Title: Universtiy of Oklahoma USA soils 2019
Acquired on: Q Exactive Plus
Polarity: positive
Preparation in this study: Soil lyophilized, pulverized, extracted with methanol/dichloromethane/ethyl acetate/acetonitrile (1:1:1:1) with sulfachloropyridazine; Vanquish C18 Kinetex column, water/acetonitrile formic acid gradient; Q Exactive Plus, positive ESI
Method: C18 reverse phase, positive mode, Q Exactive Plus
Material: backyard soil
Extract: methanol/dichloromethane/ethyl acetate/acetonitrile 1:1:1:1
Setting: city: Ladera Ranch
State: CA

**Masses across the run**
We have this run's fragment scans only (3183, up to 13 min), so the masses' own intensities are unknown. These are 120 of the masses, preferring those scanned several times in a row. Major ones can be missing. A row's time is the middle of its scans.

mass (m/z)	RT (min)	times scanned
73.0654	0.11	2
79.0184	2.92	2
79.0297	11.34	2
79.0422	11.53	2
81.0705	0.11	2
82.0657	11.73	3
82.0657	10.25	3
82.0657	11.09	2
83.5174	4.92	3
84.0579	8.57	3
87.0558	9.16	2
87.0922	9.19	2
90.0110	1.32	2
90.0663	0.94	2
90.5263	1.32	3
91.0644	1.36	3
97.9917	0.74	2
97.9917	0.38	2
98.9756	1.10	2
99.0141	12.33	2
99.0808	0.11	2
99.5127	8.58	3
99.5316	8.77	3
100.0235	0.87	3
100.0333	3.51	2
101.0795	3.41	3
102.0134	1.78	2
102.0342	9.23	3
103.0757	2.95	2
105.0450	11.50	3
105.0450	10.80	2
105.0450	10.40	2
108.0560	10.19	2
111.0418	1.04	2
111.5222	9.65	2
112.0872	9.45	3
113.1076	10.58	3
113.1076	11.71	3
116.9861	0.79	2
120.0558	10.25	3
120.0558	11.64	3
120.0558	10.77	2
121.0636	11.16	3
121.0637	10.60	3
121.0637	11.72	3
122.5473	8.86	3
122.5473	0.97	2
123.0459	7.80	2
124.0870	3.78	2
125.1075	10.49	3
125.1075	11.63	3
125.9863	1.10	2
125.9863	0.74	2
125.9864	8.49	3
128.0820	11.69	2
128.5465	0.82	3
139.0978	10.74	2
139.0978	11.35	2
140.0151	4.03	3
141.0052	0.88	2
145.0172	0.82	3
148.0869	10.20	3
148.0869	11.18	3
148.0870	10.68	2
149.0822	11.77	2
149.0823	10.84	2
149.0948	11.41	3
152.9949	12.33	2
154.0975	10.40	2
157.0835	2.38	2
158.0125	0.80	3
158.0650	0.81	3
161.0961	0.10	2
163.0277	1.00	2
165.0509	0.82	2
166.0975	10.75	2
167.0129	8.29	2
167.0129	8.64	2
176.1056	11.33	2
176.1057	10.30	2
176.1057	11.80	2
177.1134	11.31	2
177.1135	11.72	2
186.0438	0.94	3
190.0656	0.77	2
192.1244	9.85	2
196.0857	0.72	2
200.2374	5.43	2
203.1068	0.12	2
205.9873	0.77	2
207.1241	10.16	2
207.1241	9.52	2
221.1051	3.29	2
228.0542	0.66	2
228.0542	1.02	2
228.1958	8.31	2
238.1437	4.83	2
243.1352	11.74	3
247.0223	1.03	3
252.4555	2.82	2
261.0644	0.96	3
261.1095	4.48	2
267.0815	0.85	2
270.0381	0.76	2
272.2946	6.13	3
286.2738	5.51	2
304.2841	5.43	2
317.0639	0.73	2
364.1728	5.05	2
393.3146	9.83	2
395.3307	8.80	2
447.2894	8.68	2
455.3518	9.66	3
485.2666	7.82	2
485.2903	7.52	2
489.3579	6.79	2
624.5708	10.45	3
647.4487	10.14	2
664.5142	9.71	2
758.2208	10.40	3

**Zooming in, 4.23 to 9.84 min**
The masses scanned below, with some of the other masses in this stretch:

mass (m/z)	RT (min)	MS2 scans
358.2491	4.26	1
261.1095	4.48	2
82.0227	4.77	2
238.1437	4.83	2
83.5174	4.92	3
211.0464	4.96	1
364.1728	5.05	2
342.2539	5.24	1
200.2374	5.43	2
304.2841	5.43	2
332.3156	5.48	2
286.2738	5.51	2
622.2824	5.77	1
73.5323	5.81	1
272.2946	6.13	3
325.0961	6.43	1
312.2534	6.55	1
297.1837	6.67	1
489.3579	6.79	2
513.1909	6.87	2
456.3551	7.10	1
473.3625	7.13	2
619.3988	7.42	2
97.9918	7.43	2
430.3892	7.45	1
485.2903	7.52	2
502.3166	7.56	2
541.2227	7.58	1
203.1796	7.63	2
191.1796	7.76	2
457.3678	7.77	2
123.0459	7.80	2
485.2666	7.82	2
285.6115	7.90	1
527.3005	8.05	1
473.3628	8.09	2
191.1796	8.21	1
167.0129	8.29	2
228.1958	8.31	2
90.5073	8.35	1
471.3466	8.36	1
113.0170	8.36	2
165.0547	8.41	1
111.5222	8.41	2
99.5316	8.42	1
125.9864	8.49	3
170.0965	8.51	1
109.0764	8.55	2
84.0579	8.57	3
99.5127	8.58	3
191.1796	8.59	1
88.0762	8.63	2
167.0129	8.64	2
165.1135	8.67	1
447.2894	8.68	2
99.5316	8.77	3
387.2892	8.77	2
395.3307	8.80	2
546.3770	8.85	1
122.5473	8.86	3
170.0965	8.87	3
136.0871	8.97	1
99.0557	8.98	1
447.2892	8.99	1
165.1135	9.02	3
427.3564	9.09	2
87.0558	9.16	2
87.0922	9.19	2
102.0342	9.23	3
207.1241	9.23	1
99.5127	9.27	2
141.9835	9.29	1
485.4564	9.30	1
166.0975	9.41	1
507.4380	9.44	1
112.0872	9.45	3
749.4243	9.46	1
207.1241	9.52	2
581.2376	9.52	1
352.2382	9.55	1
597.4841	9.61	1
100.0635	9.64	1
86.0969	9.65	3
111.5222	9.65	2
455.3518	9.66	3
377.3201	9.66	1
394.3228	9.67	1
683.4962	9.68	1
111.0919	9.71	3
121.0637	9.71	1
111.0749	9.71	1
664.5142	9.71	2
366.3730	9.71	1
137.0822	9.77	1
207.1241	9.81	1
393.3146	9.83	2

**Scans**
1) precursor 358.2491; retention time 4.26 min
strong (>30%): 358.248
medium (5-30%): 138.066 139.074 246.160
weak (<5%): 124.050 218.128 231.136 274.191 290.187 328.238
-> Formula candidates: C21H32N3O2+, score 0.82. If right, neutral C21H31N3O2, [M+H]+. If C21H32N3O2+: fragments: 328.238 C20H30N3O+, 246.160 C14H20N3O+, 138.066 C6H8N3O+.

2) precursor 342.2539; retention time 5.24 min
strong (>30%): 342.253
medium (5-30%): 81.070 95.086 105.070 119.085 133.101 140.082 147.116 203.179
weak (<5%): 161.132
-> Fragments with one fitting formula: 161.132 C12H17+, 147.116 C11H15+, 140.082 C6H10N3O+, 133.101 C10H13+, 119.085 C9H11+, 105.070 C8H9+, 95.086 C7H11+, 81.070 C6H9+. Formula candidates: C21H32N3O+, score 0.39.

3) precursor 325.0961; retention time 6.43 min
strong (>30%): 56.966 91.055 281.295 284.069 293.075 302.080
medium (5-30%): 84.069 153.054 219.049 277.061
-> Fragments with one fitting formula: 91.055 C7H7+. Often a marker: 91.055 (benzyl or tropylium); isomers are possible.

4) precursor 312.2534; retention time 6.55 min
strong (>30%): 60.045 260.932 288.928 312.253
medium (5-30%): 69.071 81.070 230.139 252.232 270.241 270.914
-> The ion is C18H34NO3+. This scan alone may not settle the call.

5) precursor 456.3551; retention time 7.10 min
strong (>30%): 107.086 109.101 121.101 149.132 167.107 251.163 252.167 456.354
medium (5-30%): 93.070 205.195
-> Best ion formula, uncertain: C30H47O3+. The selected precursor is its M+1 isotope peak.

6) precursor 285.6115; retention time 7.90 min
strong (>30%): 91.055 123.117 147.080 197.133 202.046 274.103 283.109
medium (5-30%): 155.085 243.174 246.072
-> Unassigned.

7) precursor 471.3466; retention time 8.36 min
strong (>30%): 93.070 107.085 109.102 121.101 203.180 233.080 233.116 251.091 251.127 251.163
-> The ion is C30H47O4+.
Possible structures for C30H46O4 [M+H]+ (probability): CC(C)CC1C2=C(OC3C4C(CCC5(C)OC5CCC13C)C4(C)C)C(C)(C)C(=O)C(C)(C)C2=O, p=0.18; CC1=CCC2C(CC2(C)C)C2(CCC1O)CC(CC(C)C)C1=C(O2)C(C)(C)C(=O)C(C)(C)C1=O, p=0.05; not listed, p=0.77
Peak formulas, by exact mass: 251.163 C15H23O3+; 251.127 C14H19O4+; 233.080 C13H13O4+; 203.180 C15H23+; 121.101 C9H13+; 109.102 C8H13+; 107.085 C8H11+; 93.070 C7H9+

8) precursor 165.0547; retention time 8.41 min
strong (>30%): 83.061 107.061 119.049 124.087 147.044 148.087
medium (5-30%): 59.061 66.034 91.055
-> The ion is C9H9O3+. Much of the strong signal is not assigned to this ion.

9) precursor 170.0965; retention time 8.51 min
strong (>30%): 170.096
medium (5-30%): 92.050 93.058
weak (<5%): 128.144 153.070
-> The ion is C12H12N+. Likely class: Benzene and substituted derivatives.
Peak formulas, by exact mass: 170.096 C12H12N+ precursor; 93.058 C6H7N+•; 92.050 C6H6N+ (C6H6 lost)

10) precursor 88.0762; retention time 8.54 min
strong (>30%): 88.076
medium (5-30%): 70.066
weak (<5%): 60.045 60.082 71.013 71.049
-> Likely formula C4H9NO ([M+H]+, ion C4H10NO+).
Possible structures for C4H9NO [M+H]+ (probability): 2-(1-Aziridinyl)ethanol, OCCN1CC1, p=0.32; pyrrolidin-3-ol, OC1CCNC1, p=0.06; 3-aminobutan-2-one, CC(=O)C(C)N, p=0.05; not listed, p=0.57
Peak formulas, by exact mass: 88.076 C4H10NO+ precursor; 71.049 C4H7O+ (NH3 lost); 70.066 C4H8N+ (H2O lost); 60.082 C3H10N+ (CO lost); 60.045 C2H6NO+ (C2H4 lost)

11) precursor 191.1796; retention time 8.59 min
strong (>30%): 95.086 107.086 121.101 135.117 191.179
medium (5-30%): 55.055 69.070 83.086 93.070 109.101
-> The ion is C14H23+.
Peak formulas, by exact mass: 191.179 C14H23+ precursor; 135.117 C10H15+ (C4H8 lost); 121.101 C9H13+ (C5H10 lost); 109.101 C8H13+ (C6H10 lost); 107.086 C8H11+ (C6H12 lost); 95.086 C7H11+ (C7H12 lost); 93.070 C7H9+ (C7H14 lost); 83.086 C6H11+; 69.070 C5H9+; 55.055 C4H7+

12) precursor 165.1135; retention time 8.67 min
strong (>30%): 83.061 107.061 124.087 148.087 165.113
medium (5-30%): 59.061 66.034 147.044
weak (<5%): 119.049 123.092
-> The ion is C8H13N4+.
Peak formulas, by exact mass: 165.113 C8H13N4+ precursor; 148.087 C8H10N3+ (NH3 lost); 124.087 C6H10N3+ (C2H3N lost); 107.061 C6H7N2+ (C2H6N2 lost); 83.061 C4H7N2+ (C4H6N2 lost); 66.034 C4H4N+ (C4H9N3 lost); 59.061 C2H7N2+

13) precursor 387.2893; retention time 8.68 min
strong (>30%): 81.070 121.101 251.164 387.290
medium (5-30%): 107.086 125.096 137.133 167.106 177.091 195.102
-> The ion is C25H39O3+.
Peak formulas, by exact mass: 387.290 C25H39O3+ precursor; 251.164 C15H23O3+; 195.102 C11H15O3+; 177.091 C11H13O2+; 167.106 C10H15O2+; 137.133 C10H17+; 125.096 C8H13O+; 121.101 C9H13+; 107.086 C8H11+; 81.070 C6H9+

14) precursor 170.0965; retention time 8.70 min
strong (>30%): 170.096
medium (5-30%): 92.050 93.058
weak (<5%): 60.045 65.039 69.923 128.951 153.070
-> The ion is C12H12N+. Likely class: Benzene and substituted derivatives.
Peak formulas, by exact mass: 170.096 C12H12N+ precursor; 153.070 C12H9+ (NH3 lost); 93.058 C6H7N+•; 92.050 C6H6N+ (C6H6 lost); 65.039 C5H5+

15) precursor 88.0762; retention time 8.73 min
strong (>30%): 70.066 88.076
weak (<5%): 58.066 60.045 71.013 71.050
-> Likely formula C4H9NO ([M+H]+, ion C4H10NO+).
Possible structures for C4H9NO [M+H]+ (probability): 2-(1-Aziridinyl)ethanol, OCCN1CC1, p=0.09; pyrrolidin-3-ol, OC1CCNC1, p=0.04; not listed, p=0.87
Peak formulas, by exact mass: 88.076 C4H10NO+ precursor; 71.050 C4H7O+ (NH3 lost); 70.066 C4H8N+ (H2O lost); 60.045 C2H6NO+ (C2H4 lost); 58.066 C3H8N+ (CH2O lost)

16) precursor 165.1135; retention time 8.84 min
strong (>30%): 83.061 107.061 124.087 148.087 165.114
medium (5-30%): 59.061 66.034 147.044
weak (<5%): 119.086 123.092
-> The ion is C8H13N4+.
Peak formulas, by exact mass: 165.114 C8H13N4+ precursor; 148.087 C8H10N3+ (NH3 lost); 124.087 C6H10N3+ (C2H3N lost); 107.061 C6H7N2+ (C2H6N2 lost); 83.061 C4H7N2+ (C4H6N2 lost); 66.034 C4H4N+ (C4H9N3 lost); 59.061 C2H7N2+

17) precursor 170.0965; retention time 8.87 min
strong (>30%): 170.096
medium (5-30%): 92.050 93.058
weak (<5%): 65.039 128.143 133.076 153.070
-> The ion is C12H12N+. Likely class: Benzene and substituted derivatives.
Peak formulas, by exact mass: 170.096 C12H12N+ precursor; 93.058 C6H7N+•; 92.050 C6H6N+ (C6H6 lost)

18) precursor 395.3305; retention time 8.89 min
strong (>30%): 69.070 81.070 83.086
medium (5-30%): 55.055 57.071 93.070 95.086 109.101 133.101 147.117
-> The ion is C28H43O+. Likely class: Steroids and steroid derivatives.
Possible structures (probability): Cerevisterol, CC(C)C(C)C=CC(C)C1CCC2C3=CC(O)C4(O)CC(O)CCC4(C)C3CCC21C as [M+H-2H2O]+, p=0.11; CC(C)=C(C)C=CC(C)C1CCC2C3=CC=C4CC(O)CCC4(C)C3CCC21C as [M+H]+, p=0.10; CC(C)=C(C)C=CC(C)C1CCC2C3=CC=C4CCCC(O)C4(C)C3CCC21C as [M+H]+, p=0.08; not listed, p=0.71
Peak formulas, by exact mass: 147.117 C11H15+; 133.101 C10H13+; 109.101 C8H13+; 95.086 C7H11+; 93.070 C7H9+; 83.086 C6H11+; 81.070 C6H9+; 69.070 C5H9+; 57.071 C4H9+; 55.055 C4H7+

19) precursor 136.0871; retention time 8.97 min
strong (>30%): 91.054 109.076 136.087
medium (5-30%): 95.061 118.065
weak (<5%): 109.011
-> The ion is C7H10N3+.
Peak formulas, by exact mass: 136.087 C7H10N3+ precursor; 109.076 C6H9N2+ (HCN lost); 95.061 C5H7N2+ (C2H3N lost)

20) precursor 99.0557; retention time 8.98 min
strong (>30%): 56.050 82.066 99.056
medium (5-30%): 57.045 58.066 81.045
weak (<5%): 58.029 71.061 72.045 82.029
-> Likely formula C4H6N2O ([M+H]+, ion C4H7N2O+).
Peak formulas, by exact mass: 99.056 C4H7N2O+ precursor; 82.029 C4H4NO+ (NH3 lost); 81.045 C4H5N2+ (H2O lost); 72.045 C3H6NO+ (HCN lost); 71.061 C3H7N2+ (CO lost); 58.029 C2H4NO+ (C2H3N lost); 57.045 C2H5N2+ (C2H2O lost); 56.050 C3H6N+ (HNCO lost)

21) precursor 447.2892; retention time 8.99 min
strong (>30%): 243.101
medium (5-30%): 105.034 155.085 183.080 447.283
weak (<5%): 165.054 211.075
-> Precursor ion composition C30H39O3+; no structure assigned.
Peak formulas, by exact mass: 243.101 C15H15O3+; 183.080 C13H11O+; 155.085 C12H11+; 105.034 C7H5O+

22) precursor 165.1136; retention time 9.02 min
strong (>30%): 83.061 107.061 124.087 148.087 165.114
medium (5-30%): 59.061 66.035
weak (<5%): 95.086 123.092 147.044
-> The ion is C8H13N4+.
Peak formulas, by exact mass: 165.114 C8H13N4+ precursor; 148.087 C8H10N3+ (NH3 lost); 124.087 C6H10N3+ (C2H3N lost); 107.061 C6H7N2+ (C2H6N2 lost); 83.061 C4H7N2+ (C4H6N2 lost); 66.035 C4H4N+ (C4H9N3 lost); 59.061 C2H7N2+

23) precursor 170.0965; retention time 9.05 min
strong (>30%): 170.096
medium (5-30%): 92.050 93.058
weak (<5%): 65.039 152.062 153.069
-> The ion is C12H12N+. Likely class: Benzene and substituted derivatives.
Peak formulas, by exact mass: 170.096 C12H12N+ precursor; 153.069 C12H9+ (NH3 lost); 93.058 C6H7N+•; 92.050 C6H6N+ (C6H6 lost)

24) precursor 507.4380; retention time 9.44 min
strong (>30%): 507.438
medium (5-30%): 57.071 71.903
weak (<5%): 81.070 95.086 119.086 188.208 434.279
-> Best ion formula, uncertain: C30H60NaO4+.
Peak formulas, by exact mass: 507.438 C30H60NaO4+ precursor; 119.086 C9H11+; 95.086 C7H11+; 81.070 C6H9+; 57.071 C4H9+

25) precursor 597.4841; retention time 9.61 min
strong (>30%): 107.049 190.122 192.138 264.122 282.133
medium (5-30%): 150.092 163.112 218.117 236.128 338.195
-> Fragments with one fitting formula: 150.092 C9H12NO+, 107.049 C7H7O+. Formula candidates: C34H65N2O6+, score 0.40.

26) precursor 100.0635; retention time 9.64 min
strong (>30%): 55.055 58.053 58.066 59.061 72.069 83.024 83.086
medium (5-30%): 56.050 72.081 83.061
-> Mass differences fit CO to 72.069, C2H2O to 58.053. Fragments with one fitting formula: 83.061 C4H7N2+, 59.061 C2H7N2+, 58.066 C3H8N+, 56.050 C3H6N+, 55.055 C4H7+.

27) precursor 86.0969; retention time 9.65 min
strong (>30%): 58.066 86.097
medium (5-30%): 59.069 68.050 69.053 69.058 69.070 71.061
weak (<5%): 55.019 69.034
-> Likely formula C5H11N ([M+H]+, ion C5H12N+).
Possible structures for C5H11N [M+H]+ (probability): pentan-3-imine, CCC(=N)CC, p=0.06; pentan-2-imine, CCCC(C)=N, p=0.04; not listed, p=0.90
Peak formulas, by exact mass: 86.097 C5H12N+ precursor; 69.070 C5H9+ (NH3 lost); 58.066 C3H8N+ (C2H4 lost)

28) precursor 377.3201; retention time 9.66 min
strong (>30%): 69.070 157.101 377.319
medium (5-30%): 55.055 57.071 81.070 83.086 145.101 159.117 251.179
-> Likely formula C28H44O2 ([M+H-2H2O]+, ion C28H41+). Likely class: Steroids and steroid derivatives.
Possible structures for C28H44O2 [M+H-2H2O]+ (probability): 5,6-Epoxyergosterol, CC(C)C(C)C=CC(C)C1CCC2C3=CC4OC45CC(O)CCC5(C)C3CCC21C, p=0.11; CC(C)C(C)C=CC(C)C1CCC2C3=CCC4(O)CC(O)CCC4(C)C3=CCC21C (in silico), p=0.04; CC(C)C(C)C=CC(C)C1CCC2C3=CC(O)C4=CC(O)CCC4(C)C3CCC21C (in silico), p=0.04; not listed, p=0.81
Peak formulas, by exact mass: 377.319 C28H41+ precursor; 159.117 C12H15+; 157.101 C12H13+; 145.101 C11H13+; 83.086 C6H11+; 81.070 C6H9+; 69.070 C5H9+; 57.071 C4H9+; 55.055 C4H7+

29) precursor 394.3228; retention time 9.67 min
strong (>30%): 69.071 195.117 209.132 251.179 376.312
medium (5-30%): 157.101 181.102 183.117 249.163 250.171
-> Mass differences fit H2O to 376.312. Fragments with one fitting formula: 157.101 C12H13+, 69.071 C5H9+. Formula candidates: C26H40N3+, score 0.09.

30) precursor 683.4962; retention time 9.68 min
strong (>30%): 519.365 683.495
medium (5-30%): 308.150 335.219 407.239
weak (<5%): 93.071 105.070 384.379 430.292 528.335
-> Formula candidates: C36H67N4O8+, score 0.10.

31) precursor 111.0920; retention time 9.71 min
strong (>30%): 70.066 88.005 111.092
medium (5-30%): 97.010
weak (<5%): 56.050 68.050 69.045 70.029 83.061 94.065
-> The ion is C6H11N2+.

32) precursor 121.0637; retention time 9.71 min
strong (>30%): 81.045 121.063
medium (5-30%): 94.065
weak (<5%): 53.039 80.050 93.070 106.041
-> Fragments with one fitting formula: 81.045 C4H5N2+.

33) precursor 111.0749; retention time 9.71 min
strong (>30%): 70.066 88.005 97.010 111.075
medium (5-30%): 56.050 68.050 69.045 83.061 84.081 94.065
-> Not annotated.

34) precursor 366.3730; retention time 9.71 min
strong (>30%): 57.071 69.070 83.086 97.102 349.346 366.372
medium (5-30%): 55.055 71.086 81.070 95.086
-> Likely formula C24H47NO ([M+H]+, ion C24H48NO+). Likely class: Fatty Acyls.
Peak formulas, by exact mass: 366.372 C24H48NO+ precursor; 349.346 C24H45O+ (NH3 lost); 97.102 C7H13+; 95.086 C7H11+; 83.086 C6H11+; 81.070 C6H9+; 71.086 C5H11+; 69.070 C5H9+; 57.071 C4H9+; 55.055 C4H7+

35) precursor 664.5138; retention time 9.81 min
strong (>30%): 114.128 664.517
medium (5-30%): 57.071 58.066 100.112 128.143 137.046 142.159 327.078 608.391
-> Best ion formula, uncertain: C39H70NO7+.
Peak formulas, by exact mass: 664.517 C39H70NO7+ precursor; 142.159 C9H20N+; 128.143 C8H18N+; 114.128 C7H16N+; 100.112 C6H14N+; 58.066 C3H8N+; 57.071 C4H9+

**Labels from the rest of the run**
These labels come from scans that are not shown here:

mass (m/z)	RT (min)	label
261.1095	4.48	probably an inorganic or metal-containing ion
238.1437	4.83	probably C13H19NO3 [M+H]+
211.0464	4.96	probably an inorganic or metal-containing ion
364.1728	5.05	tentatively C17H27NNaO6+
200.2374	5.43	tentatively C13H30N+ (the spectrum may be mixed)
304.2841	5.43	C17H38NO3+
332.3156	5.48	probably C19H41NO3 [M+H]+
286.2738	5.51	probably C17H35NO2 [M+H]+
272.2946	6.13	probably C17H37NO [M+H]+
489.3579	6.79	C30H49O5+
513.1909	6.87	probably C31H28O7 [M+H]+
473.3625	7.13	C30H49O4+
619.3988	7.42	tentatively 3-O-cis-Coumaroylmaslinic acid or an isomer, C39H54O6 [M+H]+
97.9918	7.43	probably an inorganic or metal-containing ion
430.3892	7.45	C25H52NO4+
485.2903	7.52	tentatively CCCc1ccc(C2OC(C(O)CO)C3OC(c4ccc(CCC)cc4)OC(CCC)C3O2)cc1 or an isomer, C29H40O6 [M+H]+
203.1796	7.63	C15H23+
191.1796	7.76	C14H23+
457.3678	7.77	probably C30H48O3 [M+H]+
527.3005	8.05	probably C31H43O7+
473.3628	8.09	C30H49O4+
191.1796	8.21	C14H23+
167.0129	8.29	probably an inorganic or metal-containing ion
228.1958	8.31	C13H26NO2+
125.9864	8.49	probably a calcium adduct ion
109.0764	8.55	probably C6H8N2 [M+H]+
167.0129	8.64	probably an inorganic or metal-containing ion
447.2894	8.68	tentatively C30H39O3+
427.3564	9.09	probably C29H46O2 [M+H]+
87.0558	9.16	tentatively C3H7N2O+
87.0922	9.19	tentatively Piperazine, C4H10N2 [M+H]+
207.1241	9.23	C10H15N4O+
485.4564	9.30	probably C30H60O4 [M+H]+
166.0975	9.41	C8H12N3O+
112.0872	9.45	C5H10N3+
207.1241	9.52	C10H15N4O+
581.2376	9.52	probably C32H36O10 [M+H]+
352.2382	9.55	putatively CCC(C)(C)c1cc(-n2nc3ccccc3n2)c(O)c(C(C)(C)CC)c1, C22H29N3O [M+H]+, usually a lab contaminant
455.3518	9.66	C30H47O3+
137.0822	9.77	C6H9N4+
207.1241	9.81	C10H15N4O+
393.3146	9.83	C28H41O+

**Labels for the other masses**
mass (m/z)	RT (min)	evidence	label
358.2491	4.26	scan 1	not assigned
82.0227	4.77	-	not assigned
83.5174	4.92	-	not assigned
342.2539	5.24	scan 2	not assigned
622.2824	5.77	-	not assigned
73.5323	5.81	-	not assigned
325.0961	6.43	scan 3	not assigned
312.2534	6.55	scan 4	probably C18H34NO3+
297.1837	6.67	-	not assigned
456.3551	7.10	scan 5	perhaps an isotope peak of C30H47O3+
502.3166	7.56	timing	probably [M+NH4]+ of the molecule that gives 485.2903 (C29H40O6)
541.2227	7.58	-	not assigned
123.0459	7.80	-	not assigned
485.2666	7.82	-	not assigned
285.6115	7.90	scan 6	not assigned
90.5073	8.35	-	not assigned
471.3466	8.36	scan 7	C30H47O4+
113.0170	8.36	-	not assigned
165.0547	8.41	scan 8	probably C9H9O3+ (the spectrum may be mixed)
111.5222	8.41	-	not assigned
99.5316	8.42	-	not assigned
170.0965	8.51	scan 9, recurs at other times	C12H12N+ (perhaps background, or a peak's tail)
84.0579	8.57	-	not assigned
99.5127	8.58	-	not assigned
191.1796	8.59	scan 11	C14H23+
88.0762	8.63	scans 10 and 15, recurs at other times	probably C4H9NO [M+H]+ (perhaps background, or a peak's tail)
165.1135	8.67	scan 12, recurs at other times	C8H13N4+ (perhaps background, or a peak's tail)
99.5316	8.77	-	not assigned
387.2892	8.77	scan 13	C25H39O3+
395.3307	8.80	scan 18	C28H43O+
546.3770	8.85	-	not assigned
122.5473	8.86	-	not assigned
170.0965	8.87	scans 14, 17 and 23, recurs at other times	C12H12N+ (perhaps background, or a peak's tail)
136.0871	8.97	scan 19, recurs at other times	C7H10N3+ (perhaps background, or a peak's tail)
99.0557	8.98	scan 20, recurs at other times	probably C4H6N2O [M+H]+ (perhaps background, or a peak's tail)
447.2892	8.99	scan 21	C30H39O3+
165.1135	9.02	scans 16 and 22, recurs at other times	C8H13N4+ (perhaps background, or a peak's tail)
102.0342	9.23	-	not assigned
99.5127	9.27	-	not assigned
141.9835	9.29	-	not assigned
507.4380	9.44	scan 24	tentatively C30H60NaO4+
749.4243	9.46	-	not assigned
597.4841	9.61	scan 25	not assigned
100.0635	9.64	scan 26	not assigned
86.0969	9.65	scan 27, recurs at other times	probably C5H11N [M+H]+ (perhaps background, or a peak's tail)
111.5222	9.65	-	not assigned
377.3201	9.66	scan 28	probably C28H44O2 [M+H-2H2O]+
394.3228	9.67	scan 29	not assigned
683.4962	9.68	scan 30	not assigned
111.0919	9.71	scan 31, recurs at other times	probably C6H11N2+ (perhaps background, or a peak's tail)
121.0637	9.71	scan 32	not assigned
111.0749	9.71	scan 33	not assigned
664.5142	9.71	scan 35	tentatively C39H70NO7+
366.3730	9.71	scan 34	probably C24H47NO [M+H]+

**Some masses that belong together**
- At 7.52 min, 2 masses probably come from one molecule, tentatively CCCc1ccc(C2OC(C(O)CO)C3OC(c4ccc(CCC)cc4)OC(CCC)C3O2)cc1 or an isomer (C29H40O6): 485.2903 [M+H]+ and 502.3166 [M+NH4]+.